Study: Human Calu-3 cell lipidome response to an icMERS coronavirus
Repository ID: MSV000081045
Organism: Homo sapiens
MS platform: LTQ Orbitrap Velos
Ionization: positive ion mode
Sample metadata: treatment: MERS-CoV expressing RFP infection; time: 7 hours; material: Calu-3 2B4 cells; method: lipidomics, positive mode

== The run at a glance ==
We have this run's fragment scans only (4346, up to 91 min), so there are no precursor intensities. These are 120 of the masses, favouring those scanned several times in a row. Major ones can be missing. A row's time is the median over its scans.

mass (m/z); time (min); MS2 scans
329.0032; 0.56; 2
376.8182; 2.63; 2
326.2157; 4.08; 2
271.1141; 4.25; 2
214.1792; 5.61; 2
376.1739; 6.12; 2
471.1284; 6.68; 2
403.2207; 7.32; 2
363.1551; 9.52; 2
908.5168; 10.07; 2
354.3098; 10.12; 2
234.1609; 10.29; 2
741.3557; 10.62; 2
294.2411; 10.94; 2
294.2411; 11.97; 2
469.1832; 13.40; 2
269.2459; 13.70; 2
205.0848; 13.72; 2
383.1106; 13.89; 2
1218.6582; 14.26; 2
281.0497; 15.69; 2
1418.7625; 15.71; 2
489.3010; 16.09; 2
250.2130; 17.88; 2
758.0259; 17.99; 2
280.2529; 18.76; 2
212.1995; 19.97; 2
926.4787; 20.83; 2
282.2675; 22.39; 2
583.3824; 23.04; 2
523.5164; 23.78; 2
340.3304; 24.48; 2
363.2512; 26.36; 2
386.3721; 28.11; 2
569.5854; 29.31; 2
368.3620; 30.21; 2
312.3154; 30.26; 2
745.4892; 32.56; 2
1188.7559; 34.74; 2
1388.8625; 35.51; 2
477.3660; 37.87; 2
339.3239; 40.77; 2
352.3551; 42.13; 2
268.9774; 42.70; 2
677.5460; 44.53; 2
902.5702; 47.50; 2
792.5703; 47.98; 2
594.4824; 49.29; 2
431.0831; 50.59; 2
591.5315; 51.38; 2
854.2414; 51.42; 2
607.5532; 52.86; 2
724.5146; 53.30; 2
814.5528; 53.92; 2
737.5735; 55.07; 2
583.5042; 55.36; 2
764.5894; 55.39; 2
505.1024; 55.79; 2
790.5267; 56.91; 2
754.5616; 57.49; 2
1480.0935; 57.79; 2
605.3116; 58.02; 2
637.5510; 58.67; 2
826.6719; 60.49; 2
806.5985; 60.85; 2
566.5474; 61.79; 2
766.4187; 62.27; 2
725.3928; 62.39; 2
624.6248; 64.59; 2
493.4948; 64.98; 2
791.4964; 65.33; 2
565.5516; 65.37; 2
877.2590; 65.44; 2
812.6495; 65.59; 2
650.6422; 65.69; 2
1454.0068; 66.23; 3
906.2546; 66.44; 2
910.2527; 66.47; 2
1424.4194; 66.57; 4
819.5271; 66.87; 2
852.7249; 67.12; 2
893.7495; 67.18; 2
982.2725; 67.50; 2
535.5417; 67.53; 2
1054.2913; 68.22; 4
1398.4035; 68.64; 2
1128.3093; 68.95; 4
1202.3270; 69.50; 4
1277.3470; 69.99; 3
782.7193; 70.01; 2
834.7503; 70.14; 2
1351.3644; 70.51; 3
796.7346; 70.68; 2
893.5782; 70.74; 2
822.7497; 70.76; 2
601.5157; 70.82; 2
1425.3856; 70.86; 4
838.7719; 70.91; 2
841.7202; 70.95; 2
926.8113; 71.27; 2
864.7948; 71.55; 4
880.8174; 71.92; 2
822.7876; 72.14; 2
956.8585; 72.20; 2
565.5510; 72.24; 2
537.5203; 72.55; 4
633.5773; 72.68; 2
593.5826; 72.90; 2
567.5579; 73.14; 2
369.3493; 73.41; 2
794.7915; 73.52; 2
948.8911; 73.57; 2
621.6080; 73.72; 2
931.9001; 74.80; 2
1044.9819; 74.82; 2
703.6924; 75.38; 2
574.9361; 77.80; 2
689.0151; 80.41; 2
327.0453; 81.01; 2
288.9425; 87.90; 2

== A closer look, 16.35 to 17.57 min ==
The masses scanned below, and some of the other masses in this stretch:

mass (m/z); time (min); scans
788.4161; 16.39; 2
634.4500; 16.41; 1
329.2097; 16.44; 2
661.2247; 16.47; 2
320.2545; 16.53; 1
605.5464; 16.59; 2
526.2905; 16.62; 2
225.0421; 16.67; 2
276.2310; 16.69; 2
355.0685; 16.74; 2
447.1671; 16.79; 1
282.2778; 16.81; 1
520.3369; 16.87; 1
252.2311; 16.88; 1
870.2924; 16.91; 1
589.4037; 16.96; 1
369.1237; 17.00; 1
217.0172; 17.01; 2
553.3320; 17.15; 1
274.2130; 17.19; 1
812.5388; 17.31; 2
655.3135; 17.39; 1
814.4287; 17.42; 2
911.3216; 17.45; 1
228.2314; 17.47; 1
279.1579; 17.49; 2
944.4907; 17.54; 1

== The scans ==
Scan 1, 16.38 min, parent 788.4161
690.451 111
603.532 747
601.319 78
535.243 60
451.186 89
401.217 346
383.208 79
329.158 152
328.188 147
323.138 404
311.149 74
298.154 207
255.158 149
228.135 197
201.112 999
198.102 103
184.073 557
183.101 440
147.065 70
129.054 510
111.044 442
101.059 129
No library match. Formula: undetermined. Fragments with one fitting formula: 147.065 C6H11O4+, 129.054 C6H9O3+, 111.044 C6H7O2+, 101.059 C5H9O2+.

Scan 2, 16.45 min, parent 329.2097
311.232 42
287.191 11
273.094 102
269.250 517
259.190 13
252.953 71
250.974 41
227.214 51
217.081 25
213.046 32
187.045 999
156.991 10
Ion formula C21H29O3+; adduct and structure open. A better scan would help confirm this. Some main peaks are unassigned, so the spectrum may be mixed.

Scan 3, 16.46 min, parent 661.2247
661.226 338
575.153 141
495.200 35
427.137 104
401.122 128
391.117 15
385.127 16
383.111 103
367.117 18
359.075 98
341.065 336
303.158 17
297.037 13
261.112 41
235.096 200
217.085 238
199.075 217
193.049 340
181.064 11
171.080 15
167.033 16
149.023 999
Tentative composition C36H37O12+.
Structure candidates for C36H36O12 [M+H]+, most likely first: CC1(C)COC(=O)c2ccccc2C(=O)OCCOC(=O)c2ccccc2C(=O)OCC(C)(C)COC(=O)c2ccccc2C(=O)OC1 (in silico) 0.15; not listed 0.85
Peaks: 661.226 C36H37O12+ precursor; 575.153 C31H27O11+ (loss of C5H10O); 427.137 C23H23O8+; 401.122 C21H21O8+; 383.111 C21H19O7+; 359.075 C18H15O8+; 341.065 C18H13O7+; 261.112 C15H17O4+; 235.096 C13H15O4+; 217.085 C13H13O3+; 199.075 C13H11O2+; 193.049 C10H9O4+; 149.023 C8H5O3+

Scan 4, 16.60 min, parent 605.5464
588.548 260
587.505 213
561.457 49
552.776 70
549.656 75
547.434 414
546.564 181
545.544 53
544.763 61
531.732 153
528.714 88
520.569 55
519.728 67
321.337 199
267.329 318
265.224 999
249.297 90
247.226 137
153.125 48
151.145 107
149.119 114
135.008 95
Ion formula C39H73O4+; adduct and structure open. A better scan would help confirm this.

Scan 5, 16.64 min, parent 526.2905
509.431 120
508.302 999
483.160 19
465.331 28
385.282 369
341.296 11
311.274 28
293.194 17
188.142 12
Ion formula C27H45NO7P+; adduct and structure open. A better scan would help confirm this. Some main peaks are unassigned, so the spectrum may be mixed.

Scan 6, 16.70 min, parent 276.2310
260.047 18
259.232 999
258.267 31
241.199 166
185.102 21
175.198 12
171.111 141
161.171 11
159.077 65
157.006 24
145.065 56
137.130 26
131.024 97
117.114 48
Ion formula C18H30NO+; adduct and structure open. A better scan would help confirm this. Some main peaks are unassigned, so the spectrum may be mixed.

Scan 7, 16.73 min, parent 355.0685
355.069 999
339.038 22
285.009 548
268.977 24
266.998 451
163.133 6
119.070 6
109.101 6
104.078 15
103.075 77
Likely siloxane background ion.

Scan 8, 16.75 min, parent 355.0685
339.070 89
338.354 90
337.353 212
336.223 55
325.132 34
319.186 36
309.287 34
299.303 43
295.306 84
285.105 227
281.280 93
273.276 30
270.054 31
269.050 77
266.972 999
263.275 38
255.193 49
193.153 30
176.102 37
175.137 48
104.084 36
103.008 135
Likely siloxane background ion. A better scan would help confirm this.

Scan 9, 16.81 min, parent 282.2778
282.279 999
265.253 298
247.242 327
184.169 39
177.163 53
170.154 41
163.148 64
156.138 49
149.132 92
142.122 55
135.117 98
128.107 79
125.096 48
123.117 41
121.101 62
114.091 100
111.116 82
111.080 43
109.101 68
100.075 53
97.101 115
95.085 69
A weak lead: FA 18:1 amide, C18H35NO, [M+H]+.
Peaks: 282.279 C18H36NO+ precursor; 265.253 C18H33O+ (loss of NH3); 247.242 C18H31+ (loss of H2O + NH3); 184.169 C11H22NO+ (loss of C7H14); 170.154 C10H20NO+; 156.138 C9H18NO+; 149.132 C11H17+; 142.122 C8H16NO+; 135.117 C10H15+; 128.107 C7H14NO+; 125.096 C8H13O+; 123.117 C9H15+; 121.101 C9H13+; 114.091 C6H12NO+; 111.116 C8H15+; 111.080 C7H11O+; 109.101 C8H13+; 100.075 C5H10NO+; 97.101 C7H13+; 95.085 C7H11+

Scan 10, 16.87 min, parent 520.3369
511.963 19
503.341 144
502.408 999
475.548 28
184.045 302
Ion formula C26H51NO7P+; adduct and structure open. A better scan would help confirm this. Some main peaks are unassigned, so the spectrum may be mixed.

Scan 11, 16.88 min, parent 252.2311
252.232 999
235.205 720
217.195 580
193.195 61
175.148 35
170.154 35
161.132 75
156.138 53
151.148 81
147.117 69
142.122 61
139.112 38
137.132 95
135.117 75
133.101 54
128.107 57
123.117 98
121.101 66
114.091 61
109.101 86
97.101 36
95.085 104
Ion formula C16H30NO+; adduct and structure open. Class: Fatty Acyls.
Peaks: 252.232 C16H30NO+ precursor; 235.205 C16H27O+ (loss of NH3); 217.195 C16H25+ (loss of H2O + NH3); 193.195 C14H25+ (loss of C2H5NO); 175.148 C13H19+; 170.154 C10H20NO+ (loss of C6H10); 156.138 C9H18NO+ (loss of C7H12); 151.148 C11H19+; 142.122 C8H16NO+; 139.112 C9H15O+; 137.132 C10H17+; 135.117 C10H15+; 133.101 C10H13+; 128.107 C7H14NO+; 123.117 C9H15+; 121.101 C9H13+; 114.091 C6H12NO+; 109.101 C8H13+; 97.101 C7H13+; 95.085 C7H11+

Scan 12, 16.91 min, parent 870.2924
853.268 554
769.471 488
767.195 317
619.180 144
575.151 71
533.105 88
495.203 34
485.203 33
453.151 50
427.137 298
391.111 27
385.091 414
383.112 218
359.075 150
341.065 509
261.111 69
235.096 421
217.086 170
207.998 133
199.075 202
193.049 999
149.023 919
Tentative composition C46H48NO16+.
Peaks: 853.268 C46H45O16+ (loss of NH3); 767.195 C41H35O15+; 619.180 C33H31O12+; 533.105 C28H21O11+; 427.137 C23H23O8+; 385.091 C20H17O8+; 383.112 C21H19O7+; 359.075 C18H15O8+; 341.065 C18H13O7+; 261.111 C15H17O4+; 235.096 C13H15O4+; 217.086 C13H13O3+; 199.075 C13H11O2+; 193.049 C10H9O4+; 149.023 C8H5O3+

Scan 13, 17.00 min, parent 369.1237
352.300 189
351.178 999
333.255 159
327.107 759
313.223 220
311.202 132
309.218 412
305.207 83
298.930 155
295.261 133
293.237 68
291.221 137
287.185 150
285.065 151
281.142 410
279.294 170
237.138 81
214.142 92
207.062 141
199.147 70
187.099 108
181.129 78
Tentative composition C21H22O4P+. A better scan would help confirm this. Some main peaks are unassigned, so the spectrum may be mixed.

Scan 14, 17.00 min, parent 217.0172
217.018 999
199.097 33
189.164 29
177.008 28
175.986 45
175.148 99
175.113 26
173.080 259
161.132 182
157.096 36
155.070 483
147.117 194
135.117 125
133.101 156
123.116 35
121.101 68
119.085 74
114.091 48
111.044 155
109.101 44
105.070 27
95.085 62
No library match. Formula: undetermined. Fragments with one fitting formula: 111.044 C6H7O2+.

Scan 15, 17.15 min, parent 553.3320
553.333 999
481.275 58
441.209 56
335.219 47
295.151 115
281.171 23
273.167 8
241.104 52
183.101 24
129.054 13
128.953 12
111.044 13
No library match. Ranked ion formulas (unconfirmed): C28H50NaO9+, score 0.63. If right, neutral C28H50O9, [M+Na]+. If C28H50NaO9+: peaks explained: 481.275 C24H42NaO8+, 441.209 C20H34NaO9+, 335.219 C18H32NaO4+, 295.151 C14H24NaO5+, 281.171 C14H26NaO4+, 273.167 C12H26NaO5+, 241.104 C10H18NaO5+, 183.101 C10H15O3+, 129.054 C6H9O3+, 111.044 C6H7O2+.

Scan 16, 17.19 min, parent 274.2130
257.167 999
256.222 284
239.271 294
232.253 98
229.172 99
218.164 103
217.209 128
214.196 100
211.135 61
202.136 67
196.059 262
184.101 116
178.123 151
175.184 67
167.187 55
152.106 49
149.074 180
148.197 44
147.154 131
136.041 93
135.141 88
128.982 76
Tentative composition C16H29NNaO+. This ion alone may not settle the call. Some main peaks are unassigned, so the spectrum may be mixed.

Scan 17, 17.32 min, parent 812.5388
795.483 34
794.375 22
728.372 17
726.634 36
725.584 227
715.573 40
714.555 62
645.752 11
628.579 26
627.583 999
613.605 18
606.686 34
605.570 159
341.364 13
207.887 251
Likely formula C44H78NO10P ([M+H]+, ion C44H79NO10P+). A better scan would help confirm this.

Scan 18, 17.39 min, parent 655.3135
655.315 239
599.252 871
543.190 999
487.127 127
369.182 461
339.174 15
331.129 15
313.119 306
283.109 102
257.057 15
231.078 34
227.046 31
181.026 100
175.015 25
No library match. Ranked ion formulas (unconfirmed): C33H53O9P2+, score 0.13. Mass differences fit C4H8 to 599.252.

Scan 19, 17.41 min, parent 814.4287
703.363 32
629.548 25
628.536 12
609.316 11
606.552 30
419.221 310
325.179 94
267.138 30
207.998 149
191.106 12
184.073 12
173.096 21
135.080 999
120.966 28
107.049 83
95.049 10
[M+NH4]+ of C51H56O8, probably CC(C)(c1ccc(O)cc1)c1ccc(OCC(O)COc2ccc(C(C)(C)c3ccc(OCC(O)COc4ccc(C(C)(C)c5ccc(O)cc5)cc4)cc3)cc2)cc1.
Structure candidates for C51H56O8 [M+NH4]+, most likely first: CC(C)(c1ccc(O)cc1)c1ccc(OCC(O)COc2ccc(C(C)(C)c3ccc(OCC(O)COc4ccc(C(C)(C)c5ccc(O)cc5)cc4)cc3)cc2)cc1 0.71; not listed 0.29
Peaks: 419.221 C27H31O4+; 325.179 C21H25O3+; 135.080 C9H11O+ (*C(C)(C)c1ccc(O)cc1); 107.049 C7H7O+

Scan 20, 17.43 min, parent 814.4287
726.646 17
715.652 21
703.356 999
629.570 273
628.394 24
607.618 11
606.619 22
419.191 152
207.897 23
Ion formula C51H60NO8+; adduct and structure open. A better scan would help confirm this.

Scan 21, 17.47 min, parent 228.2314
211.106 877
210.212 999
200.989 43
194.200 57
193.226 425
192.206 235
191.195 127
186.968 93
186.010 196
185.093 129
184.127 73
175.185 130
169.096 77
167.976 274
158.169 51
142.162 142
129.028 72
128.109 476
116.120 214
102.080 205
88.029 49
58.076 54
Tentative composition C14H30NO+. A better scan would help confirm this. Some main peaks are unassigned, so the spectrum may be mixed.

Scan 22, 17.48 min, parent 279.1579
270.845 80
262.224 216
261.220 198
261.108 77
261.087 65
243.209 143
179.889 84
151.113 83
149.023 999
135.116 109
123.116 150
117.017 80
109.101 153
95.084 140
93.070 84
[M+H]+ of C16H22O4; a weak lead is Dibutyl phthalate, CCCCOC(=O)c1ccccc1C(=O)OCCCC or something close to it.
Structure candidates for C16H22O4 [M+H]+, most likely first: Dibutyl phthalate, CCCCOC(=O)c1ccccc1C(=O)OCCCC 0.13; Diisobutyl phthalate, CC(C)COC(=O)c1ccccc1C(=O)OCC(C)C 0.04; not listed 0.83
Peaks: 149.023 C8H5O3+; 135.116 C10H15+; 123.116 C9H15+; 109.101 C8H13+; 95.084 C7H11+; 93.070 C7H9+

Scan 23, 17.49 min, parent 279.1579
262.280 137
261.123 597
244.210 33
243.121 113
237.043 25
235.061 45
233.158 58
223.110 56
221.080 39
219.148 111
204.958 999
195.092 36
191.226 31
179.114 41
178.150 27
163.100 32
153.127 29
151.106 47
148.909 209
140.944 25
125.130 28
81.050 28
Ion formula C16H23O4+; adduct and structure open. A better scan would help confirm this. Some main peaks are unassigned, so the spectrum may be mixed.

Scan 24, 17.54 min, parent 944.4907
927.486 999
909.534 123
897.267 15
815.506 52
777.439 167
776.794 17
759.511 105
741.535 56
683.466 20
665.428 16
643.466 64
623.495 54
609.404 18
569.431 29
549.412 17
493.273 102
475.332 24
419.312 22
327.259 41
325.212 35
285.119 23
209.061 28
Tentative composition C57H70NO11+. A better scan would help confirm this.

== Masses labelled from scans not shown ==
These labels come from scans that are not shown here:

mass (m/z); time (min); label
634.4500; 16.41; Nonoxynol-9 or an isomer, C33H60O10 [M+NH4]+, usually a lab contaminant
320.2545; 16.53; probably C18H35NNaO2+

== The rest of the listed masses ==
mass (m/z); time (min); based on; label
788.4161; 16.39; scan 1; unknown
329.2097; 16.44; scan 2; probably C21H29O3+ (the spectrum may be mixed)
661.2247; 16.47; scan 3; tentatively C36H37O12+
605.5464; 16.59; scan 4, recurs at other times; probably C39H73O4+ (perhaps background, or a peak's tail)
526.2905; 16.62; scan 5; probably C27H45NO7P+ (the spectrum may be mixed)
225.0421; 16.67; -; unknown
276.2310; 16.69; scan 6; probably C18H30NO+ (the spectrum may be mixed)
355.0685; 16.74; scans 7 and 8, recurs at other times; probably a siloxane background ion (perhaps background, or a peak's tail)
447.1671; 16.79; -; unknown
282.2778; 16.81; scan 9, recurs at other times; tentatively FA 18:1 amide, C18H35NO [M+H]+, usually a lab contaminant (perhaps background, or a peak's tail)
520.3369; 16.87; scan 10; probably C26H51NO7P+ (the spectrum may be mixed)
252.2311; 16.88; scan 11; C16H30NO+
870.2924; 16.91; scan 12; tentatively C46H48NO16+
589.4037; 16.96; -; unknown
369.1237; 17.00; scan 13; tentatively C21H22O4P+ (the spectrum may be mixed)
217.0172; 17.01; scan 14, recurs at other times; unknown (perhaps background, or a peak's tail)
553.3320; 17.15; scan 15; unknown
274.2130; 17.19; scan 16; tentatively C16H29NNaO+ (the spectrum may be mixed)
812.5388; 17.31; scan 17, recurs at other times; probably C44H78NO10P [M+H]+ (perhaps background, or a peak's tail)
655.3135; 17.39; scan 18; unknown
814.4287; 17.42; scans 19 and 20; likely CC(C)(c1ccc(O)cc1)c1ccc(OCC(O)COc2ccc(C(C)(C)c3ccc(OCC(O)COc4ccc(C(C)(C)c5ccc(O)cc5)cc4)cc3)cc2)cc1, C51H56O8 [M+NH4]+, usually a lab contaminant
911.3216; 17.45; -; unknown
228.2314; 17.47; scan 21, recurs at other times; tentatively C14H30NO+ (the spectrum may be mixed) (perhaps background, or a peak's tail)
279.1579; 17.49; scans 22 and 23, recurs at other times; tentatively Dibutyl phthalate or an isomer, C16H22O4 [M+H]+, usually a lab contaminant (perhaps background, or a peak's tail)
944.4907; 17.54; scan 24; tentatively C57H70NO11+